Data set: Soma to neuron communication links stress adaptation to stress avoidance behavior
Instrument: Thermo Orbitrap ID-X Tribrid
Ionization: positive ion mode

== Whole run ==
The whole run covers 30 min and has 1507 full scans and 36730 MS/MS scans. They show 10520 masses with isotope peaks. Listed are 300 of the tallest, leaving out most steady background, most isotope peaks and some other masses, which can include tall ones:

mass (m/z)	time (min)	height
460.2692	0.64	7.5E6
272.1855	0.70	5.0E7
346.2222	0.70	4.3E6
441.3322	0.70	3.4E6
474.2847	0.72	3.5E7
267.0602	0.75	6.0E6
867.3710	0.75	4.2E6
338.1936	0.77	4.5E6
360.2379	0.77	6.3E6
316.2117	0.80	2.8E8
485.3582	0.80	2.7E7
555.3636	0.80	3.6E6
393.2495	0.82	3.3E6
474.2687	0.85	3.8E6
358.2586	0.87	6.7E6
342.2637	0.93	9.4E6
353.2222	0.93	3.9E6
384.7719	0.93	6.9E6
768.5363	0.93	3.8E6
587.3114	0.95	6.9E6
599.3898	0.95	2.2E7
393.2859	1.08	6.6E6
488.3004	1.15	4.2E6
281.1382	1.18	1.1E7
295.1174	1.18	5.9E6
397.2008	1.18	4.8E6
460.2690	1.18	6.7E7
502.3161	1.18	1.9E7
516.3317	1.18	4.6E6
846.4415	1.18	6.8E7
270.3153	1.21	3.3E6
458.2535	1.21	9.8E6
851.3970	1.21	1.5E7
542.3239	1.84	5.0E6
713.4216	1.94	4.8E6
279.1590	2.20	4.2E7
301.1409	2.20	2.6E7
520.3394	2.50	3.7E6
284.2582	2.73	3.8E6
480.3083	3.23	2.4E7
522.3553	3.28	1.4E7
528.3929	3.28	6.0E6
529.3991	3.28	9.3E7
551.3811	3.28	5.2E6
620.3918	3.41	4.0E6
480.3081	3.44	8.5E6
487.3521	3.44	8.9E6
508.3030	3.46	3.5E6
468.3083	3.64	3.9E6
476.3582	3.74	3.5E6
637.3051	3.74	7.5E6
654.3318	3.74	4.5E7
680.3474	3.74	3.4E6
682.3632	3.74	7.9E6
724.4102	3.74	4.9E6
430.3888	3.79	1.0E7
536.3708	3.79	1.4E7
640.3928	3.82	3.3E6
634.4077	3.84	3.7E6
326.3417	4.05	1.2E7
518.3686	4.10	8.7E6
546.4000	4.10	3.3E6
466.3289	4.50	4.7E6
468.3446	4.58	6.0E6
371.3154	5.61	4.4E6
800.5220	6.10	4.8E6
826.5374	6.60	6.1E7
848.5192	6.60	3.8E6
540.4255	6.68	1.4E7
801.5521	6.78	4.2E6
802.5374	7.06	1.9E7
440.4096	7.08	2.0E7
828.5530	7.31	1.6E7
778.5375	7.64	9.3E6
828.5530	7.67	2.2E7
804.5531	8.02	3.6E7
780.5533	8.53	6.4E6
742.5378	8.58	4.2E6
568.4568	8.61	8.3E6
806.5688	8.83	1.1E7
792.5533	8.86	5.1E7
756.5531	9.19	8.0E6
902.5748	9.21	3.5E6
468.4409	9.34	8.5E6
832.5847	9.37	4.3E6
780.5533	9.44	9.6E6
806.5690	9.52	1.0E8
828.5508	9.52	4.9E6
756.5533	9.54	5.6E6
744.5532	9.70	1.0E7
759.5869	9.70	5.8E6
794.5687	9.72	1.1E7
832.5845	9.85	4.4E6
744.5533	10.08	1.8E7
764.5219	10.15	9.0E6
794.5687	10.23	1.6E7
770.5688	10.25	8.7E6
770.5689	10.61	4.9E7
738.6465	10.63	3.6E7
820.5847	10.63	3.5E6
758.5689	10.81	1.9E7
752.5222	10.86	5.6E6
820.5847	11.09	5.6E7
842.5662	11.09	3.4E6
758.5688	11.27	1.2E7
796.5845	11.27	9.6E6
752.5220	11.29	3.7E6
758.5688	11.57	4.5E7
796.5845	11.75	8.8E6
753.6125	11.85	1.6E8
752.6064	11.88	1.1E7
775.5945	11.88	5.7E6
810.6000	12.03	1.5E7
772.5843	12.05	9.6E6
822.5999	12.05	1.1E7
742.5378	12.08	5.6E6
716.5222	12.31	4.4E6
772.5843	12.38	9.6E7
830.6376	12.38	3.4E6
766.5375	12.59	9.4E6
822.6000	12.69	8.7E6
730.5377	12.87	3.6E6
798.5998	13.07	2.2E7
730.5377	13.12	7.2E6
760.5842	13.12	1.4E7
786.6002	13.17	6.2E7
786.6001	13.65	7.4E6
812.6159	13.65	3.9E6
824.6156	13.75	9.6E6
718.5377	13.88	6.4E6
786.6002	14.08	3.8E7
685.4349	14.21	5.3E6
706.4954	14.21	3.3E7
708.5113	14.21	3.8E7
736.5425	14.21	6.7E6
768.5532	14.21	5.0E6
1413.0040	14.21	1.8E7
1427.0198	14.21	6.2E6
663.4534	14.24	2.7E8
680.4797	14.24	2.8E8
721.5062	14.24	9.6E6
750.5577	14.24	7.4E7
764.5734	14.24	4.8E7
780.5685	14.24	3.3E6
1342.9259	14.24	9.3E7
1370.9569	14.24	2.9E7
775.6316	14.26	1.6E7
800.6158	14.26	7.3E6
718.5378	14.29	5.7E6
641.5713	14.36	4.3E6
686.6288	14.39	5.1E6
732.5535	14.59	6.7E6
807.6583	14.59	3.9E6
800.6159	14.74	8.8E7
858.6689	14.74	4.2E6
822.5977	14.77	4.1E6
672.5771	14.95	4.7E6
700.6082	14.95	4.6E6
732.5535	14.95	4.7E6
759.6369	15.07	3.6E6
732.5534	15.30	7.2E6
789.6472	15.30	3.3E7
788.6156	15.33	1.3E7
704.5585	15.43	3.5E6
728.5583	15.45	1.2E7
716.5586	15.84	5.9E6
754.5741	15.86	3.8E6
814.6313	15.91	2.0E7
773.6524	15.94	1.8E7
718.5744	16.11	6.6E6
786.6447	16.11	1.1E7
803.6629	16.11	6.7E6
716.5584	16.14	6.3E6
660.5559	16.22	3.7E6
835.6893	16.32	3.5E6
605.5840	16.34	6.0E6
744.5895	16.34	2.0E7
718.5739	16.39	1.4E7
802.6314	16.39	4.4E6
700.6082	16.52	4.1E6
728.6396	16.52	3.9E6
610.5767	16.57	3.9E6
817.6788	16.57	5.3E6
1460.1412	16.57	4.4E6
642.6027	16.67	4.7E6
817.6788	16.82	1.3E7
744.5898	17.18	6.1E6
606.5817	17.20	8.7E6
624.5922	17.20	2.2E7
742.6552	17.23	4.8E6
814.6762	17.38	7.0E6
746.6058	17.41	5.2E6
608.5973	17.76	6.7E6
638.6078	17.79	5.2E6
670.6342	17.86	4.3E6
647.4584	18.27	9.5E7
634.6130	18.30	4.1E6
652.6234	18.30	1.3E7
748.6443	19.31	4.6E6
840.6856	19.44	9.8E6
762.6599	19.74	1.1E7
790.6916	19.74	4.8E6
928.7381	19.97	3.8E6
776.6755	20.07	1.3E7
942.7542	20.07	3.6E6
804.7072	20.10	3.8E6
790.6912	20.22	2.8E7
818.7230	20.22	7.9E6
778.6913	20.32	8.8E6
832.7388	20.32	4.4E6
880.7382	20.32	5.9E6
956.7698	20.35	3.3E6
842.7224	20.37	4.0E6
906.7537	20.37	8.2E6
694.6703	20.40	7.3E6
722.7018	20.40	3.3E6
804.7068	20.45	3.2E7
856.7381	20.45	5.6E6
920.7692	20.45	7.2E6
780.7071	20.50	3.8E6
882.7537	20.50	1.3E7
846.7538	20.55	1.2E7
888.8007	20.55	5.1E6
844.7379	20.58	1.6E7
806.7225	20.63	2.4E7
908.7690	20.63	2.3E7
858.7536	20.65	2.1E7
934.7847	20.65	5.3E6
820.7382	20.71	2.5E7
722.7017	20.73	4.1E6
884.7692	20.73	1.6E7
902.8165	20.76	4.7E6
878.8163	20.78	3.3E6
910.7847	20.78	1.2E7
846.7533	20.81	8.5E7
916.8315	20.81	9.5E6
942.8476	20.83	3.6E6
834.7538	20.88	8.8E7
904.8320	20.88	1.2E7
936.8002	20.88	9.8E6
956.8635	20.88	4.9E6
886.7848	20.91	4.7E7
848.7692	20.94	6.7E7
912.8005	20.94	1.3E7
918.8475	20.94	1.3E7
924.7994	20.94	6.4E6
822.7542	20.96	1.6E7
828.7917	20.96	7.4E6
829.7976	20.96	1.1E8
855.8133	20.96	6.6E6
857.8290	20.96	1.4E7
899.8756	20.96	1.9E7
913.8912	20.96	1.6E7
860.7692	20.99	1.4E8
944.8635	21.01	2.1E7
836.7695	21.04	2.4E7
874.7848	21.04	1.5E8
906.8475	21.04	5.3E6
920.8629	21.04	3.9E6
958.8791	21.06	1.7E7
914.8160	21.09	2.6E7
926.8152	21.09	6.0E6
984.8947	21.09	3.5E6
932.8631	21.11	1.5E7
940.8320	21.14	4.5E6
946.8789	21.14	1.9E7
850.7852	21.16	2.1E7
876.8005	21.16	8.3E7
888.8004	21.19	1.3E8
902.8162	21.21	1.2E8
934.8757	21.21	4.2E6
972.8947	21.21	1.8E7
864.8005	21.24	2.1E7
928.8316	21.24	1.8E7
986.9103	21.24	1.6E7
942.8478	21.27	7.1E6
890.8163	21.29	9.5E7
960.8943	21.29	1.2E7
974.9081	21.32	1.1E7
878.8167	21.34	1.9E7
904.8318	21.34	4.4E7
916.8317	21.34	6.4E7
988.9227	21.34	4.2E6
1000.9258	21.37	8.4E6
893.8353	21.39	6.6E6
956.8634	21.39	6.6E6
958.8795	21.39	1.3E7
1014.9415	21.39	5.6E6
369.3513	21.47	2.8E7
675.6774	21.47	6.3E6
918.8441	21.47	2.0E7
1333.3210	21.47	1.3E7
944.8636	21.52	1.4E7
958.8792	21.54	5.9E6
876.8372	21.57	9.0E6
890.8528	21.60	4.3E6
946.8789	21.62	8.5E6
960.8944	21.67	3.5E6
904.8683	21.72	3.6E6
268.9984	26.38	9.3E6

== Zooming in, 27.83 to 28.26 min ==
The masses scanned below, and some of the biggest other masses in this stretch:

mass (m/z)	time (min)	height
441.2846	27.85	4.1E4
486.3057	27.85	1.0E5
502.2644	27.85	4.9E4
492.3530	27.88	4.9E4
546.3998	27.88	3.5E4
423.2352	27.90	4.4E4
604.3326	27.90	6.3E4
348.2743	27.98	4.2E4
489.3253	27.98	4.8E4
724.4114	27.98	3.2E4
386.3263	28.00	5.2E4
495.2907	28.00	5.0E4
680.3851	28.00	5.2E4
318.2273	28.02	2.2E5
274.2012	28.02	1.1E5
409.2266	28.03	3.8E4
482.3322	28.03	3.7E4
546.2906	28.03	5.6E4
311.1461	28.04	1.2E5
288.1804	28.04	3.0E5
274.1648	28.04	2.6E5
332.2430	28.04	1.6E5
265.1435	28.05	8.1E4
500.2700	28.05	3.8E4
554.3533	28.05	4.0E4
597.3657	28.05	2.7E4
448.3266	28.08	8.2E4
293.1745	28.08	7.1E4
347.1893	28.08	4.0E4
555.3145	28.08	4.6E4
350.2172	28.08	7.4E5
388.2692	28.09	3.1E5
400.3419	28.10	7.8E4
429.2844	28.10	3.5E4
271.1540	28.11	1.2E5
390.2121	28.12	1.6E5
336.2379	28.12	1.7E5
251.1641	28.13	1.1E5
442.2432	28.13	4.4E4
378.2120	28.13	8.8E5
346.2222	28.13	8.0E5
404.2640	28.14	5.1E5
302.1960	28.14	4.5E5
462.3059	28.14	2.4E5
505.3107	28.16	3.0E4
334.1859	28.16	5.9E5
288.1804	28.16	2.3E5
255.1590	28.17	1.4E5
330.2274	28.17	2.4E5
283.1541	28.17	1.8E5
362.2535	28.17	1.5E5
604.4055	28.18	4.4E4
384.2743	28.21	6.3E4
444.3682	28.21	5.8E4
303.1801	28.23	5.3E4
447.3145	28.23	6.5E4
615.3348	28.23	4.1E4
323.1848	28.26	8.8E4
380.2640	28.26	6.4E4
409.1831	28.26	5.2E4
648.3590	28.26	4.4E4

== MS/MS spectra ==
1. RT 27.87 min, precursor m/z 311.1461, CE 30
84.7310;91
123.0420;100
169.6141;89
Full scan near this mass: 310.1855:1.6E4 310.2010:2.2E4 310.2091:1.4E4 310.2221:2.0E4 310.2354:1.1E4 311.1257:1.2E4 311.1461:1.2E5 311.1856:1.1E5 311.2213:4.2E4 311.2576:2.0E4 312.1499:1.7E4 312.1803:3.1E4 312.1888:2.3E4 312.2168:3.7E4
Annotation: Ion formula probably C14H24NaO6+. This ion alone may not settle the call. Some main peaks are unassigned, so the spectrum may be mixed. The spectrum may be mixed.

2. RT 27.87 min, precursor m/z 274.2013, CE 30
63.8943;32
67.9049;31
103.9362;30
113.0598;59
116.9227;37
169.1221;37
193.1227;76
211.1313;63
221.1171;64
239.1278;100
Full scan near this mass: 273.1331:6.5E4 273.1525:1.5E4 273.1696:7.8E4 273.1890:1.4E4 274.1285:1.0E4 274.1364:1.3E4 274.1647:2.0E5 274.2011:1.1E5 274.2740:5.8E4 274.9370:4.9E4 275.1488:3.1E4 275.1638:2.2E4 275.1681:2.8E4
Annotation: Ion formula probably C14H28NO4+. A better scan would help confirm this. The spectrum may be mixed.

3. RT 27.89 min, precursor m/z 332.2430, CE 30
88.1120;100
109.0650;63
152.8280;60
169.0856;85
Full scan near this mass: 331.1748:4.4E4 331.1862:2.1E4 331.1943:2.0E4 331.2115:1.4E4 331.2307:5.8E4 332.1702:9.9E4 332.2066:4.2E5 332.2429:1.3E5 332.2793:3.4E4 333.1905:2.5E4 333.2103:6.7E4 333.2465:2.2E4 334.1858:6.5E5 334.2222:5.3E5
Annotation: Ion formula probably C17H34NO5+. The spectrum may be mixed.
Peak formulas, by exact mass: 88.1120 C5H14N+ | 109.0650 C7H9O+ | 169.0856 C9H13O3+

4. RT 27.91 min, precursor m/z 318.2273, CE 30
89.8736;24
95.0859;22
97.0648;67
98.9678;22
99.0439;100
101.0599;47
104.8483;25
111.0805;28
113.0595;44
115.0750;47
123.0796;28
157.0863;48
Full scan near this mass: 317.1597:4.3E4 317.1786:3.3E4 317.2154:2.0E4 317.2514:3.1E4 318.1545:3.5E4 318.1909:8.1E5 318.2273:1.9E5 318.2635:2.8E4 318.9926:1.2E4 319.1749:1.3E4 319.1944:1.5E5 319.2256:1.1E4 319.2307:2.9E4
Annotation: Ion formula probably C16H32NO5+. The spectrum may be mixed.
Peak formulas, by exact mass: 95.0859 C7H11+ | 97.0648 C6H9O+ | 99.0439 C5H7O2+ | 101.0599 C5H9O2+ | 111.0805 C7H11O+ | 113.0595 C6H9O2+ | 115.0750 C6H11O2+ | 123.0796 C8H11O+ | 157.0863 C8H13O3+

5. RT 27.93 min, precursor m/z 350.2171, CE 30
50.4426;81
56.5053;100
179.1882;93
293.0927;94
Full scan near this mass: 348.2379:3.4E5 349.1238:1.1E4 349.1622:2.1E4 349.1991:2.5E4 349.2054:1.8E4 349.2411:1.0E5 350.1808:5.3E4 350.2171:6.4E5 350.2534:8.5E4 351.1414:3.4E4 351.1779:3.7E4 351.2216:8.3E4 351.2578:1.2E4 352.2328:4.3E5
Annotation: The ion is C16H32NO7+. A better scan would help confirm this. Some main peaks are unassigned, so the spectrum may be mixed.

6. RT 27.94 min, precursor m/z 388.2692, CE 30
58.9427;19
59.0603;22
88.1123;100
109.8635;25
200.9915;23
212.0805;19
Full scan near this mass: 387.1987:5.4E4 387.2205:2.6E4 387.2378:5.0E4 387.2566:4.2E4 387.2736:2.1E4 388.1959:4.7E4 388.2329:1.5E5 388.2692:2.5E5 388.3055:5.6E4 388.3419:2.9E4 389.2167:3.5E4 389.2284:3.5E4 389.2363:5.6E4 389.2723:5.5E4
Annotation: Ion formula probably C20H38NO6+. Some main peaks are unassigned, so the spectrum may be mixed. The spectrum may be mixed.

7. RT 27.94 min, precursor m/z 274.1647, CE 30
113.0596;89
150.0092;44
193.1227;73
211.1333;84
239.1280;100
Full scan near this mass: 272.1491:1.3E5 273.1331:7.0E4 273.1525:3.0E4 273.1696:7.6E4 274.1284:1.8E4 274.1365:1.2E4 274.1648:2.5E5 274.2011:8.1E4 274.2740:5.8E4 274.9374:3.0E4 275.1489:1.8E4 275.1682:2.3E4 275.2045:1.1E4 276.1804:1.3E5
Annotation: The ion is C13H24NO5+.
Peak formulas, by exact mass: 113.0596 C6H9O2+ | 193.1227 C12H17O2+ | 211.1333 C12H19O3+ loss of CH5NO2 | 239.1280 C13H19O4+ loss of H2O + NH3

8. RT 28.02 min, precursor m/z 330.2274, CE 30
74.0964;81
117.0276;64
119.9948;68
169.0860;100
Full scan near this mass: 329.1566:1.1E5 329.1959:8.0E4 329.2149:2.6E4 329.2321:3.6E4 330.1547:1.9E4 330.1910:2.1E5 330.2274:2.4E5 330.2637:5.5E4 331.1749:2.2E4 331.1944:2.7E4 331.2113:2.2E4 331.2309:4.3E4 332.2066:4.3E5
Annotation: The ion is C17H32NO5+.
Peak formulas, by exact mass: 74.0964 C4H12N+ | 169.0860 C9H13O3+

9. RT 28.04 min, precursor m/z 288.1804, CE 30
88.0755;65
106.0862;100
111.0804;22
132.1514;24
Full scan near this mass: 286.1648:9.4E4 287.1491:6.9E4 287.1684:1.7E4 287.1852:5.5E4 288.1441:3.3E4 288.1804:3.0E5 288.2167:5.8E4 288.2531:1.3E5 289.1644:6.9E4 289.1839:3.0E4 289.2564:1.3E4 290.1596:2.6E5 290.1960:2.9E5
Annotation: The ion is C14H26NO5+.
Peak formulas, by exact mass: 88.0755 C4H10NO+ | 106.0862 C4H12NO2+ | 111.0804 C7H11O+

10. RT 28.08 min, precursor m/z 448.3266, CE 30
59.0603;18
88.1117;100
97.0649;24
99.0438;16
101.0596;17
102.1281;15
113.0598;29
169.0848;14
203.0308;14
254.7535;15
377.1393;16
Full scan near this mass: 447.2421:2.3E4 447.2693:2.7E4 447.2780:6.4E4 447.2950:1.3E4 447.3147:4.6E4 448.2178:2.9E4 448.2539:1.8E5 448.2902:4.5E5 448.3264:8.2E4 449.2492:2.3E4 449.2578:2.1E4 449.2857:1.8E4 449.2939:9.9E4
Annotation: Formula candidates: C23H46NO7+, score 0.60. If C23H46NO7+: assigned product ions: 169.0848 C9H13O3+, 113.0598 C6H9O2+, 101.0596 C5H9O2+, 99.0438 C5H7O2+, 97.0649 C6H9O+. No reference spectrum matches. The spectrum may be mixed.

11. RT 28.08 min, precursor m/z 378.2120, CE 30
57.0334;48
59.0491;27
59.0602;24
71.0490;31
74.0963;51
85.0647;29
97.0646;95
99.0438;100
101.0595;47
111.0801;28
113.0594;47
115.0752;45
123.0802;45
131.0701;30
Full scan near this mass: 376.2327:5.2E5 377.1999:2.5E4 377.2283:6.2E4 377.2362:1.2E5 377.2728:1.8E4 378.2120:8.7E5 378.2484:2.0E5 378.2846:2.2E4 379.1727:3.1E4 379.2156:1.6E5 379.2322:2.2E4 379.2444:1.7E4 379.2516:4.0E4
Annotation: The ion is C17H32NO8+.
Peak formulas, by exact mass: 57.0334 C3H5O+ | 59.0491 C3H7O+ | 71.0490 C4H7O+ | 85.0647 C5H9O+ | 97.0646 C6H9O+ | 99.0438 C5H7O2+ | 101.0595 C5H9O2+ | 111.0801 C7H11O+ | 113.0594 C6H9O2+ | 115.0752 C6H11O2+ | 123.0802 C8H11O+ | 131.0701 C6H11O3+

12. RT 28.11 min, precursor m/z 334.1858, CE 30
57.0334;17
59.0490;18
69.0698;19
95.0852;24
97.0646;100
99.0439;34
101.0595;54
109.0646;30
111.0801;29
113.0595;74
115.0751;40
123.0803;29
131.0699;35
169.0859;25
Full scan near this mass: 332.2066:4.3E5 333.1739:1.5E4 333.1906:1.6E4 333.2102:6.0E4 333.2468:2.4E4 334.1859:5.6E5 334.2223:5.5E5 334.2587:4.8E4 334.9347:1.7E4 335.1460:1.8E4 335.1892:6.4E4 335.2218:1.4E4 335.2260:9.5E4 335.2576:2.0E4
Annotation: Likely formula C15H24O7 ([M+NH4]+, ion C15H28NO7+).
Peak formulas, by exact mass: 57.0334 C3H5O+ | 59.0490 C3H7O+ | 69.0698 C5H9+ | 95.0852 C7H11+ | 97.0646 C6H9O+ | 99.0439 C5H7O2+ | 101.0595 C5H9O2+ | 109.0646 C7H9O+ | 111.0801 C7H11O+ | 113.0595 C6H9O2+ | 115.0751 C6H11O2+ | 123.0803 C8H11O+ | 131.0699 C6H11O3+ | 169.0859 C9H13O3+

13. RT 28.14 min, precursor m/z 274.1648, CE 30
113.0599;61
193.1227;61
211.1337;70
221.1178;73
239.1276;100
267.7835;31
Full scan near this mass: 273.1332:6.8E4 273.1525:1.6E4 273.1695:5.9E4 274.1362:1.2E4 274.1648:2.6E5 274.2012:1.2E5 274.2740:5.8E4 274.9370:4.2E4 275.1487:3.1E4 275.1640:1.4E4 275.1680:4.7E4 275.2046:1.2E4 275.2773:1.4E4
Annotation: Likely formula C13H20O5 ([M+NH4]+, ion C13H24NO5+).
Peak formulas, by exact mass: 113.0599 C6H9O2+ | 193.1227 C12H17O2+ | 221.1178 C13H17O3+ loss of 2 H2O + NH3 | 239.1276 C13H19O4+ loss of H2O + NH3

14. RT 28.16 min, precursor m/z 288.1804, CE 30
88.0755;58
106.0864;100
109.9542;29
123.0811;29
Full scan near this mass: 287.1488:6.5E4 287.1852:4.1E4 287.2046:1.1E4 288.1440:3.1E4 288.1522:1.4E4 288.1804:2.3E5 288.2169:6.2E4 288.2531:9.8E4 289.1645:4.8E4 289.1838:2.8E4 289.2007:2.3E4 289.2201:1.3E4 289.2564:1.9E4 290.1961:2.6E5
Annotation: Ion formula probably C14H26NO5+.
Peak formulas, by exact mass: 88.0755 C4H10NO+ | 106.0864 C4H12NO2+ | 123.0811 C8H11O+

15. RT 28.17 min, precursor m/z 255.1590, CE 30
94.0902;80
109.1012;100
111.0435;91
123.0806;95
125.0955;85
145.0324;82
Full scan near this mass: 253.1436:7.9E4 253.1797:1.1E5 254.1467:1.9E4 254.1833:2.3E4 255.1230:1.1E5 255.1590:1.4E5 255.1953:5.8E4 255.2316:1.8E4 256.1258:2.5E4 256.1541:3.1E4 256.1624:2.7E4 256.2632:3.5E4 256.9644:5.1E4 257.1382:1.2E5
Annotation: Ion formula probably C14H23O4+. The spectrum may be mixed.
Peak formulas, by exact mass: 109.1012 C8H13+ | 111.0435 C6H7O2+ | 123.0806 C8H11O+ | 125.0955 C8H13O+

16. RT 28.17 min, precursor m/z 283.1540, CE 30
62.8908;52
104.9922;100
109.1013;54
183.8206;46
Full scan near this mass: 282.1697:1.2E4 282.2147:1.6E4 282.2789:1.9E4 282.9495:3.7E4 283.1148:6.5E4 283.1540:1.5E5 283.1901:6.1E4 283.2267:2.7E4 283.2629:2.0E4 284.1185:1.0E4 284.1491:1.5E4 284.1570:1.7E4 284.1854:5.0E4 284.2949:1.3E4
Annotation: The ion is C15H23O5+. Possibly formed in the source. Some main peaks are unassigned, so the spectrum may be mixed. The spectrum may be mixed.

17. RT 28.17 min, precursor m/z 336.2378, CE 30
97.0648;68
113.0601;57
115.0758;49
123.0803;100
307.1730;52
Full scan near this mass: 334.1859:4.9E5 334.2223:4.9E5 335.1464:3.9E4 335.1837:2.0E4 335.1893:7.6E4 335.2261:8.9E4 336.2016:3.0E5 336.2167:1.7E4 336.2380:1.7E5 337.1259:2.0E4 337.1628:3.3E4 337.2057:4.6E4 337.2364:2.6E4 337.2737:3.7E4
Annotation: The ion is C16H34NO6+. A better scan would help confirm this. The spectrum may be mixed.
Peak formulas, by exact mass: 97.0648 C6H9O+ | 113.0601 C6H9O2+ | 115.0758 C6H11O2+ | 123.0803 C8H11O+

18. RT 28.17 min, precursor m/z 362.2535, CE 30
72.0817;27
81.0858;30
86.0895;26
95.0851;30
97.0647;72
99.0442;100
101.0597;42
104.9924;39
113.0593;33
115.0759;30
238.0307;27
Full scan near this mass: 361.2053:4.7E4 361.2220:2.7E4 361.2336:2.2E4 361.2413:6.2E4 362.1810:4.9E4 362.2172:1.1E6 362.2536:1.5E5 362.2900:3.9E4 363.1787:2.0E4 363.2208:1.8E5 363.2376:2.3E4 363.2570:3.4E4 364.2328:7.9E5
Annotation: The ion is C18H36NO6+.
Peak formulas, by exact mass: 95.0851 C7H11+ | 97.0647 C6H9O+ | 99.0442 C5H7O2+ | 101.0597 C5H9O2+ | 113.0593 C6H9O2+ | 115.0759 C6H11O2+

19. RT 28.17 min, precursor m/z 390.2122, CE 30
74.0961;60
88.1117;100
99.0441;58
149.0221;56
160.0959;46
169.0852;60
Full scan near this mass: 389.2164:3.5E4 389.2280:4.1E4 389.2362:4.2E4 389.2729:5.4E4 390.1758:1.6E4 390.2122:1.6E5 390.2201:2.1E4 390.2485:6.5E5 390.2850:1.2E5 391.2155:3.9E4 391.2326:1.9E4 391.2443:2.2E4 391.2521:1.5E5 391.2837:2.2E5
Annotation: Ion formula probably C18H32NO8+. A better scan would help confirm this. The spectrum may be mixed.
Peak formulas, by exact mass: 74.0961 C4H12N+ | 88.1117 C5H14N+ | 99.0441 C5H7O2+ | 149.0221 C8H5O3+ | 160.0959 C7H14NO3+ | 169.0852 C9H13O3+

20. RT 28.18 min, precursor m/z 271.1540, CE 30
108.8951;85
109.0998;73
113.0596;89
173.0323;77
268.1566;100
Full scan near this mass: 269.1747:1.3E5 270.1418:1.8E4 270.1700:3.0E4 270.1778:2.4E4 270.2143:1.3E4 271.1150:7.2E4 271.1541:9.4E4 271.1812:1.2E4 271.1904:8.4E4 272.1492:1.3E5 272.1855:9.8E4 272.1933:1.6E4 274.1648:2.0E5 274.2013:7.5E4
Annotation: Ion formula probably C14H23O5+. This ion alone may not settle the call. Some main peaks are unassigned, so the spectrum may be mixed. The spectrum may be mixed.

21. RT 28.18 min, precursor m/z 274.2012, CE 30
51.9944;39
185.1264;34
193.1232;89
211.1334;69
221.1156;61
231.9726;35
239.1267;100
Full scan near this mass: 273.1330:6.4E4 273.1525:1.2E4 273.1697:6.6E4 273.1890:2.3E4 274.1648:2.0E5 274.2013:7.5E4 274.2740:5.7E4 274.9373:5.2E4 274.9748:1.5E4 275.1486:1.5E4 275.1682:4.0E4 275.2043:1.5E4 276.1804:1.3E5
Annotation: Ion formula probably C14H28NO4+. The spectrum may be mixed.

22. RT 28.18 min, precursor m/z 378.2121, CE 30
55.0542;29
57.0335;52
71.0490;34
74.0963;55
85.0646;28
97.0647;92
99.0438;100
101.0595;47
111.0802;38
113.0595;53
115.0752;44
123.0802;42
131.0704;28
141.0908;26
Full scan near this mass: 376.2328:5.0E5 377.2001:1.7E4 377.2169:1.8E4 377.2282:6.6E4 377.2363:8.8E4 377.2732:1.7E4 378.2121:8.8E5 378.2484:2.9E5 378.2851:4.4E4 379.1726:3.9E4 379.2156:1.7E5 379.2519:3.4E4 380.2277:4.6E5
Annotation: The ion is C17H32NO8+.
Peak formulas, by exact mass: 55.0542 C4H7+ | 57.0335 C3H5O+ | 71.0490 C4H7O+ | 85.0646 C5H9O+ | 97.0647 C6H9O+ | 99.0438 C5H7O2+ | 101.0595 C5H9O2+ | 111.0802 C7H11O+ | 113.0595 C6H9O2+ | 115.0752 C6H11O2+ | 123.0802 C8H11O+ | 131.0704 C6H11O3+ | 141.0908 C8H13O2+

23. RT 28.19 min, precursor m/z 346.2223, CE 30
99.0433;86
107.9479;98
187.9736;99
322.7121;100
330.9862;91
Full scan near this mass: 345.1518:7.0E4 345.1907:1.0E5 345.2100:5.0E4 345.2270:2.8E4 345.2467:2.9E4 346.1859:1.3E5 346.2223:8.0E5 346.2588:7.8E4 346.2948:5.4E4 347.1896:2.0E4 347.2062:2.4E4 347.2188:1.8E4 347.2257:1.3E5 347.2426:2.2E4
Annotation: Ion formula probably C17H32NO6+. A better scan would help confirm this. Some main peaks are unassigned, so the spectrum may be mixed.

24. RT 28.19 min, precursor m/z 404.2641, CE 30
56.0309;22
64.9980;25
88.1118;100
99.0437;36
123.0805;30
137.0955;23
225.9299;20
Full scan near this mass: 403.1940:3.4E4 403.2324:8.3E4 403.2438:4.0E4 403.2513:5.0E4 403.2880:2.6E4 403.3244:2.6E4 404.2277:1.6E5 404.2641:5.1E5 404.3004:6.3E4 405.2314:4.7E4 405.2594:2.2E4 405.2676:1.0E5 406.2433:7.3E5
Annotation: Ion formula probably C20H38NO7+. A better scan would help confirm this.
Peak formulas, by exact mass: 88.1118 C5H14N+ | 99.0437 C5H7O2+ | 123.0805 C8H11O+ | 137.0955 C9H13O+

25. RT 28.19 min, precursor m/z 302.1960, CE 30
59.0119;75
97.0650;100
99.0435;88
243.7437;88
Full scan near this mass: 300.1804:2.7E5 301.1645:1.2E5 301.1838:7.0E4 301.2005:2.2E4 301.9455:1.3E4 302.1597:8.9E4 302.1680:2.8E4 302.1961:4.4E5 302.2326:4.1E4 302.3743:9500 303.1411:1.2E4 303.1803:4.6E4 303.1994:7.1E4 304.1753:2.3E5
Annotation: The ion is C15H28NO5+.
Peak formulas, by exact mass: 59.0119 C2H3O2+ | 97.0650 C6H9O+ | 99.0435 C5H7O2+

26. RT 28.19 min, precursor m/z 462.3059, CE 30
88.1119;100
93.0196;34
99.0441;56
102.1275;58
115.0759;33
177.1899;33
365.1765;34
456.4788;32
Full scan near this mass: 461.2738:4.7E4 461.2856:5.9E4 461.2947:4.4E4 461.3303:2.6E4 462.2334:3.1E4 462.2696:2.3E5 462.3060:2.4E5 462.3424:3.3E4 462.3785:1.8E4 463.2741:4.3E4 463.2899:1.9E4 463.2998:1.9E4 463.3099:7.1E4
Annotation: Ion formula probably C23H44NO8+. This ion alone may not settle the call. The spectrum may be mixed.
Peak formulas, by exact mass: 88.1119 C5H14N+ | 99.0441 C5H7O2+ | 102.1275 C6H16N+ | 115.0759 C6H11O2+

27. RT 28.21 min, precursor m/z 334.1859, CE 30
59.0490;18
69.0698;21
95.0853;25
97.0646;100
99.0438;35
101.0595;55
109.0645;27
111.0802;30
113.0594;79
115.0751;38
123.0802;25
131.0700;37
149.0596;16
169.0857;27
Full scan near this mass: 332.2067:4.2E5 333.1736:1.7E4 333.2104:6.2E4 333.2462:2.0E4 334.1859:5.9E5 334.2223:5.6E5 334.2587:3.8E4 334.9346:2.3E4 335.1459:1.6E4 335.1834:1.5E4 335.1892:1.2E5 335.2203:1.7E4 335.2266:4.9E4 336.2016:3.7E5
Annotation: Likely formula C15H24O7 ([M+NH4]+, ion C15H28NO7+).
Peak formulas, by exact mass: 59.0490 C3H7O+ | 69.0698 C5H9+ | 95.0853 C7H11+ | 97.0646 C6H9O+ | 99.0438 C5H7O2+ | 101.0595 C5H9O2+ | 109.0645 C7H9O+ | 111.0802 C7H11O+ | 113.0594 C6H9O2+ | 115.0751 C6H11O2+ | 123.0802 C8H11O+ | 131.0700 C6H11O3+ | 149.0596 C9H9O2+ | 169.0857 C9H13O3+

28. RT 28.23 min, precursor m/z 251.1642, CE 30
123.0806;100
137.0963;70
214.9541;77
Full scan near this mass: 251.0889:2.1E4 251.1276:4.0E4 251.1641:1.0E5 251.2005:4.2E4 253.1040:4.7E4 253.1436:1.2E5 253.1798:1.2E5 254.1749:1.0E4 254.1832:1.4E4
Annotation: The ion is C15H23O3+.
Peak formulas, by exact mass: 123.0806 C8H11O+ | 137.0963 C9H13O+

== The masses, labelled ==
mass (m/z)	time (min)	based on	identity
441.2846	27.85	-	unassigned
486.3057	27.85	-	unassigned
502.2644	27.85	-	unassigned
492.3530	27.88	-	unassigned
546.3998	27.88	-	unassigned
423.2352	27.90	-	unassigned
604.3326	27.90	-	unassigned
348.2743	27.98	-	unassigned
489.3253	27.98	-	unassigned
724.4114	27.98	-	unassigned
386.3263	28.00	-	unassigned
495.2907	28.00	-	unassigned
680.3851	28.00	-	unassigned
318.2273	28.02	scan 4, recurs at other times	tentatively C16H32NO5+ (the spectrum may be mixed) (perhaps background, or a peak's tail)
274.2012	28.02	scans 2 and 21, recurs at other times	tentatively C14H28NO4+ (the spectrum may be mixed) (perhaps background, or a peak's tail)
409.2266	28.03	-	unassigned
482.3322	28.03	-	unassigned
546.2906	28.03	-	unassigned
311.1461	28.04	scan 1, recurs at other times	tentatively C14H24NaO6+ (the spectrum may be mixed) (perhaps background, or a peak's tail)
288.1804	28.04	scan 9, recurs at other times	C14H26NO5+ (perhaps background, or a peak's tail)
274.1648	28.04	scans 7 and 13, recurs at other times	probably C13H20O5 [M+NH4]+ (perhaps background, or a peak's tail)
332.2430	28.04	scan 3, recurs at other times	tentatively C17H34NO5+ (the spectrum may be mixed) (perhaps background, or a peak's tail)
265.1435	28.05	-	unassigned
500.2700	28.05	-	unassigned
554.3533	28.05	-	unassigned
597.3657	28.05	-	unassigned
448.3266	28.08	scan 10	unassigned
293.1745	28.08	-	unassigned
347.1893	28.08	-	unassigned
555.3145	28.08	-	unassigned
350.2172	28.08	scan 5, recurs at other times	probably C16H32NO7+ (the spectrum may be mixed) (perhaps background, or a peak's tail)
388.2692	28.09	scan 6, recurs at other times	tentatively C20H38NO6+ (the spectrum may be mixed) (perhaps background, or a peak's tail)
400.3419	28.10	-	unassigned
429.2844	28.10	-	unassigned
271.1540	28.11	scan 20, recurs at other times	tentatively C14H23O5+ (the spectrum may be mixed) (perhaps background, or a peak's tail)
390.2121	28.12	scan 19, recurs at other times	tentatively C18H32NO8+ (the spectrum may be mixed) (perhaps background, or a peak's tail)
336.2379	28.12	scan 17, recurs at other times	probably C16H34NO6+ (the spectrum may be mixed) (perhaps background, or a peak's tail)
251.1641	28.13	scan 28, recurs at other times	C15H23O3+ (perhaps background, or a peak's tail)
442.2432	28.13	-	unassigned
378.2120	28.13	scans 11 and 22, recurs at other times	C17H32NO8+ (perhaps background, or a peak's tail)
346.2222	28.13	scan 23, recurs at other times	tentatively C17H32NO6+ (the spectrum may be mixed) (perhaps background, or a peak's tail)
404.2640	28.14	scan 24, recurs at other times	tentatively C20H38NO7+ (perhaps background, or a peak's tail)
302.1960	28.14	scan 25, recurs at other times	C15H28NO5+ (perhaps background, or a peak's tail)
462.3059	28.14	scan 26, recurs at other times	tentatively C23H44NO8+ (the spectrum may be mixed) (perhaps background, or a peak's tail)
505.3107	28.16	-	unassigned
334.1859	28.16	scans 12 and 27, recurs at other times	probably C15H24O7 [M+NH4]+ (perhaps background, or a peak's tail)
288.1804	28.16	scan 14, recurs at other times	tentatively C14H26NO5+ (perhaps background, or a peak's tail)
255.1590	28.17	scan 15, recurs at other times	tentatively C14H23O4+ (the spectrum may be mixed) (perhaps background, or a peak's tail)
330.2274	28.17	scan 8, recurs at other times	C17H32NO5+ (perhaps background, or a peak's tail)
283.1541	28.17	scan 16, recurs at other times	probably C15H23O5+ (the spectrum may be mixed) (perhaps background, or a peak's tail)
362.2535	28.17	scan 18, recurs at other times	C18H36NO6+ (perhaps background, or a peak's tail)
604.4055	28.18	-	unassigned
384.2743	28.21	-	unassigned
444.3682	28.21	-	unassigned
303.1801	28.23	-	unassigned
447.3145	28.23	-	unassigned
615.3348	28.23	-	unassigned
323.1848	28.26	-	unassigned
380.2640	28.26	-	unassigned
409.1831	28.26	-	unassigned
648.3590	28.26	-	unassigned